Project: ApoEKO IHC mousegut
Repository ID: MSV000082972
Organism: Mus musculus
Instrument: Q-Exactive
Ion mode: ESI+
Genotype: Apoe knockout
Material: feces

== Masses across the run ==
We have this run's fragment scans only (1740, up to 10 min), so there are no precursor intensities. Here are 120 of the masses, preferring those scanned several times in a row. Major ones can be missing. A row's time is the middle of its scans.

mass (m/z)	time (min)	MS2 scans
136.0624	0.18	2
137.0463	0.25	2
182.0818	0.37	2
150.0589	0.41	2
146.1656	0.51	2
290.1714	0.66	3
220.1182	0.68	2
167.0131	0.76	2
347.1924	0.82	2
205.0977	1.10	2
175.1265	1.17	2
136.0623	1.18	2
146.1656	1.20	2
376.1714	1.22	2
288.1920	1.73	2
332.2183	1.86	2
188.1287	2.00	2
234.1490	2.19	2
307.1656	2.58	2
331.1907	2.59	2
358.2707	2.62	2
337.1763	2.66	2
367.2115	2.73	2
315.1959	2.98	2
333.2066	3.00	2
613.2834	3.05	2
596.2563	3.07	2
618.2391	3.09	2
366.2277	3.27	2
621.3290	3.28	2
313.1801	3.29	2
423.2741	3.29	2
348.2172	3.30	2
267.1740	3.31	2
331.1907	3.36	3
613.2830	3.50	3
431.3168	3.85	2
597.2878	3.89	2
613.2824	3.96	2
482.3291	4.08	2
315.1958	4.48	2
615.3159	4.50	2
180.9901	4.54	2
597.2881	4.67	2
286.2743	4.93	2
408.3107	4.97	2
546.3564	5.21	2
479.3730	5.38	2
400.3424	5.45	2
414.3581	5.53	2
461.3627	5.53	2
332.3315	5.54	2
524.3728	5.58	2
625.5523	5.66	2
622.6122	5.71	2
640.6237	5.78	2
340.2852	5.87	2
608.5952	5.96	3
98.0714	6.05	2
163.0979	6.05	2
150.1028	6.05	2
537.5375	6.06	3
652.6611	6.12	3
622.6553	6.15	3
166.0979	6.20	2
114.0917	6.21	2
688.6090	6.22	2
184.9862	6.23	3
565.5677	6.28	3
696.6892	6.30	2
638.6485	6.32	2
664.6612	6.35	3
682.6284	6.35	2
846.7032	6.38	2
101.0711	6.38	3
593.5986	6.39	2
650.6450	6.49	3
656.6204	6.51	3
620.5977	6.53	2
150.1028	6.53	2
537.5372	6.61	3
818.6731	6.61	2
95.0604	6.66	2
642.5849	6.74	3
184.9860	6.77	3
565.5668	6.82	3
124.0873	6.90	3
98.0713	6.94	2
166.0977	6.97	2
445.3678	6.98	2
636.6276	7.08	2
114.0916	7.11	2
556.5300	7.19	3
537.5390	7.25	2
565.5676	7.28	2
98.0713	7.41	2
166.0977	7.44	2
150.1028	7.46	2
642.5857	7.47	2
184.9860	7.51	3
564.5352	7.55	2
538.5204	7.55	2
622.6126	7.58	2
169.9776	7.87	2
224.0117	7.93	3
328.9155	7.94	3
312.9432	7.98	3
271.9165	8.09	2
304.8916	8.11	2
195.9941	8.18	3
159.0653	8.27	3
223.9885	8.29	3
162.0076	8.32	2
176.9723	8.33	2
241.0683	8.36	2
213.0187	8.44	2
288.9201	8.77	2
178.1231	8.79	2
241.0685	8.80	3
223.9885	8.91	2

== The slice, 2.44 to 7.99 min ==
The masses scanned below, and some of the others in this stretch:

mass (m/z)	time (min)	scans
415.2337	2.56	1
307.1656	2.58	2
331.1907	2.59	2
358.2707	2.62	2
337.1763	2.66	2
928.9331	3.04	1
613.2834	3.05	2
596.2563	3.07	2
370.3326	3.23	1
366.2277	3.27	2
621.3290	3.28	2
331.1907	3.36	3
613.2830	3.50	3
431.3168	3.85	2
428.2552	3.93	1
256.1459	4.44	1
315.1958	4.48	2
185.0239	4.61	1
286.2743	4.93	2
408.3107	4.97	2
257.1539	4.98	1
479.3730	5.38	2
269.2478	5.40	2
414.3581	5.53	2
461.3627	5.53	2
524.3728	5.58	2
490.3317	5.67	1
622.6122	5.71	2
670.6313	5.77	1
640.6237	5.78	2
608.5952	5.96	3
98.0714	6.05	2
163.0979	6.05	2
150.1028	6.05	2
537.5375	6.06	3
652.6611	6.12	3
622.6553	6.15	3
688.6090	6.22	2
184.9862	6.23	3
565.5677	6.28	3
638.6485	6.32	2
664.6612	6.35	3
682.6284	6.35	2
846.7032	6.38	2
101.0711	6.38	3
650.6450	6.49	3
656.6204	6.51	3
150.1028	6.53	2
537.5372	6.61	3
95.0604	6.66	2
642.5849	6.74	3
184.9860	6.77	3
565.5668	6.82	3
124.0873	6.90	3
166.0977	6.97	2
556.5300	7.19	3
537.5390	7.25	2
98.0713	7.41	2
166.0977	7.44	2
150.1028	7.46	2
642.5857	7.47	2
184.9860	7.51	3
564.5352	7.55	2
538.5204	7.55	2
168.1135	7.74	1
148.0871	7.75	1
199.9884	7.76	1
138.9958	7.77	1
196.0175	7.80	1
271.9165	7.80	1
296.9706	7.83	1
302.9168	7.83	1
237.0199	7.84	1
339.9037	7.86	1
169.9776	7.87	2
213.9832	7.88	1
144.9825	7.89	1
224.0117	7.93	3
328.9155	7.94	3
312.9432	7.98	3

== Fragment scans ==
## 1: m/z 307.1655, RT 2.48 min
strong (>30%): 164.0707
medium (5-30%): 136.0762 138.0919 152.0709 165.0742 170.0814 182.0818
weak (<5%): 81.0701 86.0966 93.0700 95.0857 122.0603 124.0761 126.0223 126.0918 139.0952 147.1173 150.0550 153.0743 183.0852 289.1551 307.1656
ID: Ion formula C16H23N2O4+; adduct and structure open. Confidence 0.99.
Peaks: 126.0918 = C7H12NO+; 136.0762 = C8H10NO+; 138.0919 = C8H12NO+; 152.0709 = C8H10NO2+; 164.0707 = C9H10NO2+; 170.0814 = C8H12NO3+; 182.0818 = C9H12NO3+; 307.1656 = C16H23N2O4+ (precursor)

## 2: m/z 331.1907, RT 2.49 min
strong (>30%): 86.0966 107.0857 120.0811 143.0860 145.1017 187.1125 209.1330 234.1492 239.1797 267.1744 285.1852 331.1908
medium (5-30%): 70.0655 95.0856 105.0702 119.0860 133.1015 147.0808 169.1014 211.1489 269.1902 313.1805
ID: Neutral losses: H2O to 313.1805, CH2O2 to 285.1852, CH2O2 + H2O to 267.1744. Low-mass fragments fit 169.1014 C13H13+, 145.1017 C11H13+, 143.0860 C11H11+, 133.1015 C10H13+, 120.0811 C8H10N+, 119.0860 C9H11+, 107.0857 C8H11+, 105.0702 C8H9+, 95.0856 C7H11+, 86.0966 C5H12N+, 70.0655 C4H8N+. Often a marker: 120.0811 (phenylalanine immonium), 86.0966 (leucine or isoleucine immonium), 70.0655 (proline immonium); isomers are possible.

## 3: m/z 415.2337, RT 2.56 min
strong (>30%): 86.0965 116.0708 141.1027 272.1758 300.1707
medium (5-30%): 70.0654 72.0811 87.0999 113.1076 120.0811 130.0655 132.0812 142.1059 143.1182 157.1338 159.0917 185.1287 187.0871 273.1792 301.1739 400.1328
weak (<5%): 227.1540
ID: [M+H]+ of C22H30N4O4; a weak lead is CC(C)CC(N)C(=O)NC(Cc1c[nH]c2ccccc12)C(=O)N1CCCC1C(=O)O or something close to it. Confidence 0.52.
Chance of each structure for C22H30N4O4 [M+H]+: CC(C)CC(N)C(=O)NC(Cc1c[nH]c2ccccc12)C(=O)N1CCCC1C(=O)O, p=0.35; CCC(C)C(N)C(=O)NC(Cc1c[nH]c2ccccc12)C(=O)N1CCCC1C(=O)O, p=0.06; CCC(C)C(NC(=O)C(N)Cc1c[nH]c2ccccc12)C(=O)N1CCCC1C(=O)O, p=0.03; not listed, p=0.56
Peaks: 70.0654 = C4H8N+; 72.0811 = C4H10N+; 86.0965 = C5H12N+; 113.1076 = C6H13N2+; 116.0708 = C5H10NO2+; 120.0811 = C8H10N+; 130.0655 = C9H8N+; 132.0812 = C9H10N+; 141.1027 = C7H13N2O+; 143.1182 = C7H15N2O+; 157.1338 = C8H17N2O+; 159.0917 = C10H11N2+; 185.1287 = C9H17N2O2+; 187.0871 = C11H11N2O+; 227.1540 = C15H19N2+; 272.1758 = C16H22N3O+; 300.1707 = C17H22N3O2+

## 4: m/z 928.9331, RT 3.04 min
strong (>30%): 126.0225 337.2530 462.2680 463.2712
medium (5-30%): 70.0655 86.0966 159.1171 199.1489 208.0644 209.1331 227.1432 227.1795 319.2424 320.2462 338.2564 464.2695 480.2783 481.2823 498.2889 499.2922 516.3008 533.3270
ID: Low-mass fragments fit 159.1171 C12H15+, 86.0966 C5H12N+, 70.0655 C4H8N+.

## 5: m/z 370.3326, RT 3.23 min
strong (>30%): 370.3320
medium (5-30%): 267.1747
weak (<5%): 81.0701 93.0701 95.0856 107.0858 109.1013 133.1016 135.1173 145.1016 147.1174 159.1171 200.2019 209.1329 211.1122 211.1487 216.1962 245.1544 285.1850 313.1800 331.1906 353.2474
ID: Best ion formula, uncertain: C22H44NO3+. The call may need more than this one scan.

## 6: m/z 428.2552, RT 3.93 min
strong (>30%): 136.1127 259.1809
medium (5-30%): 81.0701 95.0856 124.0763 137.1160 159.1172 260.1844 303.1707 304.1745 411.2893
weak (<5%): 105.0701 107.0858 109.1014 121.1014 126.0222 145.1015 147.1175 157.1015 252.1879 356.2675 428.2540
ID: Candidate ion formulas, none certain: C24H34N3O4+, score 0.30. Low-mass fragments fit 159.1172 C12H15+, 136.1127 C9H14N+, 124.0763 C7H10NO+, 95.0856 C7H11+, 81.0701 C6H9+.

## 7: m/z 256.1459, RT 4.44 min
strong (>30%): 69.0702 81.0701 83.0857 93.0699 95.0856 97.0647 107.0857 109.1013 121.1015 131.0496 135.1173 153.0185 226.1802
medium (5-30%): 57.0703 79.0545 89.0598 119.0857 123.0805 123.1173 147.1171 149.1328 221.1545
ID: Low-mass fragments fit 149.1328 C11H17+, 147.1171 C11H15+, 135.1173 C10H15+, 123.1173 C9H15+, 123.0805 C8H11O+, 121.1015 C9H13+, 119.0857 C9H11+, 109.1013 C8H13+, 107.0857 C8H11+, 97.0647 C6H9O+, 95.0856 C7H11+, 93.0699 C7H9+, 83.0857 C6H11+, 81.0701 C6H9+, 79.0545 C6H7+, 69.0702 C5H9+, 57.0703 C4H9+.

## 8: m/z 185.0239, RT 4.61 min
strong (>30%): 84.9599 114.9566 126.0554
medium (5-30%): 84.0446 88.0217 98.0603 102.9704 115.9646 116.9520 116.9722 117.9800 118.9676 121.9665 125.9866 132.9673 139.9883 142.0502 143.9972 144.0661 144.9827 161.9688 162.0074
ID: Reads as calcium adduct ion (CaC5H9N2O3+). Confidence 0.68.

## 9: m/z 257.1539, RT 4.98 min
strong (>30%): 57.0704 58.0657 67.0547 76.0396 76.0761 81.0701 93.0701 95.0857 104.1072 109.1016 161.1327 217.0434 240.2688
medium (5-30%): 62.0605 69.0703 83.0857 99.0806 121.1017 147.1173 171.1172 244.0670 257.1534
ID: Low-mass fragments fit 171.1172 C13H15+, 161.1327 C12H17+, 147.1173 C11H15+, 121.1017 C9H13+, 109.1016 C8H13+, 104.1072 C5H14NO+, 99.0806 C6H11O+, 95.0857 C7H11+, 93.0701 C7H9+, 83.0857 C6H11+, 81.0701 C6H9+, 76.0761 C3H10NO+, 69.0703 C5H9+, 67.0547 C5H7+, 62.0605 C2H8NO+, 58.0657 C3H8N+, 57.0704 C4H9+. Often a marker: 104.1072 (choline); isomers are possible.

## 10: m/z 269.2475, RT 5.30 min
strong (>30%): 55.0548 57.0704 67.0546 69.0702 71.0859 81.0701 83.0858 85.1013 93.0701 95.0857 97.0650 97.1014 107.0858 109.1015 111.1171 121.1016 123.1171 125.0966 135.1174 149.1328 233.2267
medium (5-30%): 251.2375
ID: Neutral losses: H2O to 251.2375, 2 H2O to 233.2267. Low-mass fragments fit 125.0966 C8H13O+, 123.1171 C9H15+, 111.1171 C8H15+, 109.1015 C8H13+, 97.1014 C7H13+, 97.0650 C6H9O+, 95.0857 C7H11+, 85.1013 C6H13+, 83.0858 C6H11+, 81.0701 C6H9+, 71.0859 C5H11+, 69.0702 C5H9+, 67.0546 C5H7+, 57.0704 C4H9+, 55.0548 C4H7+.

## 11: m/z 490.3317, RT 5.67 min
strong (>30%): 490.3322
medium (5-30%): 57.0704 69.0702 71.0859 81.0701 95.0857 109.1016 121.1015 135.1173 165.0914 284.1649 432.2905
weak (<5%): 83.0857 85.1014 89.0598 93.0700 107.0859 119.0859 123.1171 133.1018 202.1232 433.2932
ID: Candidate ion formulas, none certain: C32H44NO3+, score 0.82. Under C32H44NO3+: fragments: 432.2905 C29H38NO2+, 284.1649 C18H22NO2+, 202.1232 C13H16NO+, 165.0914 C10H13O2+, 135.1173 C10H15+, 133.1018 C10H13+, 123.1171 C9H15+, 121.1015 C9H13+, 119.0859 C9H11+, 109.1016 C8H13+, 107.0859 C8H11+, 95.0857 C7H11+, 93.0700 C7H9+, 85.1014 C6H13+, 83.0857 C6H11+, 81.0701 C6H9+, 71.0859 C5H11+, 69.0702 C5H9+, 57.0704 C4H9+.

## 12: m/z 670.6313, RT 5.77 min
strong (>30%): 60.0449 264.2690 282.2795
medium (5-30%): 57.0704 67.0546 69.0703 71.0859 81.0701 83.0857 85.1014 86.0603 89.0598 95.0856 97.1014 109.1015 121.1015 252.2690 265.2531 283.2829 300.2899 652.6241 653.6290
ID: Low-mass fragments fit 121.1015 C9H13+, 109.1015 C8H13+, 97.1014 C7H13+, 95.0856 C7H11+, 89.0598 C4H9O2+, 86.0603 C4H8NO+, 85.1014 C6H13+, 83.0857 C6H11+, 81.0701 C6H9+, 71.0859 C5H11+, 69.0703 C5H9+, 67.0546 C5H7+, 60.0449 C2H6NO+, 57.0704 C4H9+.

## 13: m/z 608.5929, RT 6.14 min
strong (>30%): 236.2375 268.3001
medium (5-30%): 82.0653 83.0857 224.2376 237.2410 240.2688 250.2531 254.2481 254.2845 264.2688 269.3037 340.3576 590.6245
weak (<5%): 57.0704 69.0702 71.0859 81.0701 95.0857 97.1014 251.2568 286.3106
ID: Low-mass fragments fit 83.0857 C6H11+, 82.0653 C5H8N+.

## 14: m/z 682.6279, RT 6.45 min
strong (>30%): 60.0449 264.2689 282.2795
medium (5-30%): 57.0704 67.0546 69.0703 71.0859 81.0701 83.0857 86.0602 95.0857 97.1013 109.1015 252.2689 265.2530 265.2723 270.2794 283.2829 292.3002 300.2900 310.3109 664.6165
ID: Candidate ion formulas, none certain: C42H85NO3P+, score 0.10. Neutral losses: H2O to 664.6165. Low-mass fragments fit 109.1015 C8H13+, 97.1013 C7H13+, 95.0857 C7H11+, 86.0602 C4H8NO+, 83.0857 C6H11+, 81.0701 C6H9+, 71.0859 C5H11+, 69.0703 C5H9+, 67.0546 C5H7+, 60.0449 C2H6NO+, 57.0704 C4H9+.

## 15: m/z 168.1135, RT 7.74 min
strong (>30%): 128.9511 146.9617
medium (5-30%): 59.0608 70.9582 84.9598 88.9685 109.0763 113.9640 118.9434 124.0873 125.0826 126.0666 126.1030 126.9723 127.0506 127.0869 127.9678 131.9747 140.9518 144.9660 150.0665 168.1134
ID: Ion formula C8H14N3O+; adduct and structure open. This scan alone may not settle the call. Much of the strong signal is not assigned to this ion.

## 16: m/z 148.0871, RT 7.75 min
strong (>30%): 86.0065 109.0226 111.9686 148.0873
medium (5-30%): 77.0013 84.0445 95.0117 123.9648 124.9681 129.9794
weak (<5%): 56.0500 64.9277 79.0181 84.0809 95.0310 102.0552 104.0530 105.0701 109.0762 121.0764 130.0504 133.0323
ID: Ion formula C8H10N3+; adduct and structure open. This ion alone may not settle the call. Much of the strong signal is not assigned to this ion.

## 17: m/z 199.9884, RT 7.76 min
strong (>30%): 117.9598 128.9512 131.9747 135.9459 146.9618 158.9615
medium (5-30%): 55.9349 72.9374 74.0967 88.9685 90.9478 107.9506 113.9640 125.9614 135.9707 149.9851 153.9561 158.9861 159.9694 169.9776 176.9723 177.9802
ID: Likely inorganic or metal-containing ion. Confidence 0.80.

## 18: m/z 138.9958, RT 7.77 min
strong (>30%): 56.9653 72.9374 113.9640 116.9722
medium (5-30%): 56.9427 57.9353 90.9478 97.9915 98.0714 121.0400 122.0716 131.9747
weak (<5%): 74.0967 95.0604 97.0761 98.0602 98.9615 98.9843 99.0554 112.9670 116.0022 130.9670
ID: Likely inorganic or metal-containing ion. Confidence 0.80.

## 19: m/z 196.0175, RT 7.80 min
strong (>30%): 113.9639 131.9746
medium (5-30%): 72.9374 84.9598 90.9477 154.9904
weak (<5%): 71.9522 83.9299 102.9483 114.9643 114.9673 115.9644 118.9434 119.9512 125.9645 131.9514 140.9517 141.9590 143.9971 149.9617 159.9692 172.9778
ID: Likely inorganic or metal-containing ion. Confidence 0.80.

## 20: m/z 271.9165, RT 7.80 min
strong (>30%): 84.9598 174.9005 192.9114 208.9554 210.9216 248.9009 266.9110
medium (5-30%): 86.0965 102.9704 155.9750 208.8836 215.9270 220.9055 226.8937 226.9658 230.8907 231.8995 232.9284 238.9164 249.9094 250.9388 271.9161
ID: Likely inorganic or metal-containing ion. Confidence 0.80.

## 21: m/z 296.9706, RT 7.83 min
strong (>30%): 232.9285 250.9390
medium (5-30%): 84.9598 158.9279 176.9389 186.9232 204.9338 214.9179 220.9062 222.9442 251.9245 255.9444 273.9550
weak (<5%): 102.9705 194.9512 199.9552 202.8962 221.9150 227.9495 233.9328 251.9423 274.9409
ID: Likely inorganic or metal-containing ion. Confidence 0.80.

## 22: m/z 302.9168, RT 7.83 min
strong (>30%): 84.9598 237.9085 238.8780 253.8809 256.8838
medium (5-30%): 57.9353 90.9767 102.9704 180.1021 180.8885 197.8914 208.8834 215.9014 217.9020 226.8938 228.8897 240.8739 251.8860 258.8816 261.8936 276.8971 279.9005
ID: Likely inorganic or metal-containing ion. Confidence 0.80.

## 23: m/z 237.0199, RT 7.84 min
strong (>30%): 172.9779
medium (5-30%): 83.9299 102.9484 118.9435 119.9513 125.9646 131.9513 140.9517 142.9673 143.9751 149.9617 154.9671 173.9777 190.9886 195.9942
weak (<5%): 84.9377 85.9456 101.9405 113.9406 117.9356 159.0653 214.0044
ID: Likely inorganic or metal-containing ion. Confidence 0.80.

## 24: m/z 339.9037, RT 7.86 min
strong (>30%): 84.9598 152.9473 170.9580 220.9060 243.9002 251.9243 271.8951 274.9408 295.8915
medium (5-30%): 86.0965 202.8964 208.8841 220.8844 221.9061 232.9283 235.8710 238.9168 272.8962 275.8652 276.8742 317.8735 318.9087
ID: Likely inorganic or metal-containing ion. Confidence 0.80.

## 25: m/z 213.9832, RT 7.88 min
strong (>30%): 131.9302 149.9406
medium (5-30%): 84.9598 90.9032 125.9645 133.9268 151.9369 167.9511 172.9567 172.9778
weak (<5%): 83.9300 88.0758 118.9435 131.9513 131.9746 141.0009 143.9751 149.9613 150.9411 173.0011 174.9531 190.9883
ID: Likely inorganic or metal-containing ion. Confidence 0.80.

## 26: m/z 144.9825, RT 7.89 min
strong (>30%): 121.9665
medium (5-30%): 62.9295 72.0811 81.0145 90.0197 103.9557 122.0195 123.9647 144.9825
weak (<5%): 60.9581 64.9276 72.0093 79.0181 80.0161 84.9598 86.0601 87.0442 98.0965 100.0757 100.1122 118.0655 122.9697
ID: Likely inorganic or metal-containing ion. Confidence 0.80.

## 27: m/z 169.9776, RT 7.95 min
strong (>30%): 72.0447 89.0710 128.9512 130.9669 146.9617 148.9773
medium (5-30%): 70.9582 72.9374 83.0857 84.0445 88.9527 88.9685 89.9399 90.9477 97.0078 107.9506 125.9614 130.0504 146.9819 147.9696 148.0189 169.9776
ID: Likely inorganic or metal-containing ion. Confidence 0.80.

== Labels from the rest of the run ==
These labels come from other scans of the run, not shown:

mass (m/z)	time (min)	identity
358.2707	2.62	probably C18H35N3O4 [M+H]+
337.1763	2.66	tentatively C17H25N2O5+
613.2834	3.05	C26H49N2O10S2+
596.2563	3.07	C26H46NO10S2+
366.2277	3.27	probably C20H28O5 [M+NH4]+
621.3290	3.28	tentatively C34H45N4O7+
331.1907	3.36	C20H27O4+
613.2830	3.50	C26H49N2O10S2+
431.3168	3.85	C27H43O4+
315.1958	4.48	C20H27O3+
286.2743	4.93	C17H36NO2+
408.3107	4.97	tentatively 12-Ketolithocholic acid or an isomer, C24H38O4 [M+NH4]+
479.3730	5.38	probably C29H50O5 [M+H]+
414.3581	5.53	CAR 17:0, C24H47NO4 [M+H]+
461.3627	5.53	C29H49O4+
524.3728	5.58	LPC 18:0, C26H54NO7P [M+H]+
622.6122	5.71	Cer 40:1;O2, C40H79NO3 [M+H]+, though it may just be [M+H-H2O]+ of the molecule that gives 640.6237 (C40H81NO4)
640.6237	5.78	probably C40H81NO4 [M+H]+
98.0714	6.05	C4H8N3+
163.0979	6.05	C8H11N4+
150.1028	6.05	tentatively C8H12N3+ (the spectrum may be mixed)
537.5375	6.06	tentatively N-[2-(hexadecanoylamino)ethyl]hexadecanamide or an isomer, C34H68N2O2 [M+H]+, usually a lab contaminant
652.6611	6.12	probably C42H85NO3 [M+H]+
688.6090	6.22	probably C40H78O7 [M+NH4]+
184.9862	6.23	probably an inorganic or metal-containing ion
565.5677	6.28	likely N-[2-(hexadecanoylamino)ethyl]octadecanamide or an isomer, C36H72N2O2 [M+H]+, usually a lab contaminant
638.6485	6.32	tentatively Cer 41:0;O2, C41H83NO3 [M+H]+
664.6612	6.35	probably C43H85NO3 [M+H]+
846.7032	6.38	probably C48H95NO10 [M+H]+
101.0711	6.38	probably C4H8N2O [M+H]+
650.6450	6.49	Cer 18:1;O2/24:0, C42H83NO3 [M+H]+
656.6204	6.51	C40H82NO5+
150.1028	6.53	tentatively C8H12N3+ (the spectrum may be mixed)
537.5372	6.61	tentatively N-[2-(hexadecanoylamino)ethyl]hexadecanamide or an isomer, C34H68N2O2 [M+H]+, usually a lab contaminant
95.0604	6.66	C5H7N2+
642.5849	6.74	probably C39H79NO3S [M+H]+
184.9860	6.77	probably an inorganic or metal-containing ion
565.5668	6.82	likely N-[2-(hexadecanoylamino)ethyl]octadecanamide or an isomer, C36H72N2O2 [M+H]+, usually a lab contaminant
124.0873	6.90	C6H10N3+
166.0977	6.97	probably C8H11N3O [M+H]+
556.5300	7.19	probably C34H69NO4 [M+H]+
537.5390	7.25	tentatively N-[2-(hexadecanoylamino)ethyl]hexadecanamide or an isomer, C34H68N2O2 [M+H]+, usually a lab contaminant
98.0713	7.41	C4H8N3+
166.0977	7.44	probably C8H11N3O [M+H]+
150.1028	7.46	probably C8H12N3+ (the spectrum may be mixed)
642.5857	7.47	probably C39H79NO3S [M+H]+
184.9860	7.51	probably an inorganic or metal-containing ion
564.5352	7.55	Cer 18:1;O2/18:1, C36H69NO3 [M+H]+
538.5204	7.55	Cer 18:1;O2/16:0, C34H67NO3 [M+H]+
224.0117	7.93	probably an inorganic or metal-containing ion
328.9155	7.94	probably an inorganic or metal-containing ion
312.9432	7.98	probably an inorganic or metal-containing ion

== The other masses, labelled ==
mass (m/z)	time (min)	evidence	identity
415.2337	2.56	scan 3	tentatively CC(C)CC(N)C(=O)NC(Cc1c[nH]c2ccccc12)C(=O)N1CCCC1C(=O)O or an isomer, C22H30N4O4 [M+H]+
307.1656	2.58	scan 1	C16H23N2O4+
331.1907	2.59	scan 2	not assigned
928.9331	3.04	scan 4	not assigned
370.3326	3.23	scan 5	tentatively C22H44NO3+
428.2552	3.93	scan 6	not assigned
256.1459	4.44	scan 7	not assigned
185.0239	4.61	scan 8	probably a calcium adduct ion
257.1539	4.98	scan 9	not assigned
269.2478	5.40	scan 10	not assigned
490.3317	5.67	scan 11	not assigned
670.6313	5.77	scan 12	not assigned
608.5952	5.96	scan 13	not assigned
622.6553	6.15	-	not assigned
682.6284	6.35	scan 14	not assigned
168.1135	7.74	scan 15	probably C8H14N3O+ (the spectrum may be mixed)
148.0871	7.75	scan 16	probably C8H10N3+ (the spectrum may be mixed)
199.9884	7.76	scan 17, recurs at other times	probably an inorganic or metal-containing ion (perhaps background, or a peak's tail)
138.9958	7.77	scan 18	probably an inorganic or metal-containing ion
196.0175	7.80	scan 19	probably an inorganic or metal-containing ion
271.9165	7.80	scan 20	probably an inorganic or metal-containing ion
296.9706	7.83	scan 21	probably an inorganic or metal-containing ion
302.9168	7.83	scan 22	probably an inorganic or metal-containing ion
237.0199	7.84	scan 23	probably an inorganic or metal-containing ion
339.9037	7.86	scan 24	probably an inorganic or metal-containing ion
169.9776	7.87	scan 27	probably an inorganic or metal-containing ion
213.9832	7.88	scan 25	probably an inorganic or metal-containing ion
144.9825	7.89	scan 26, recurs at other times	probably an inorganic or metal-containing ion (perhaps background, or a peak's tail)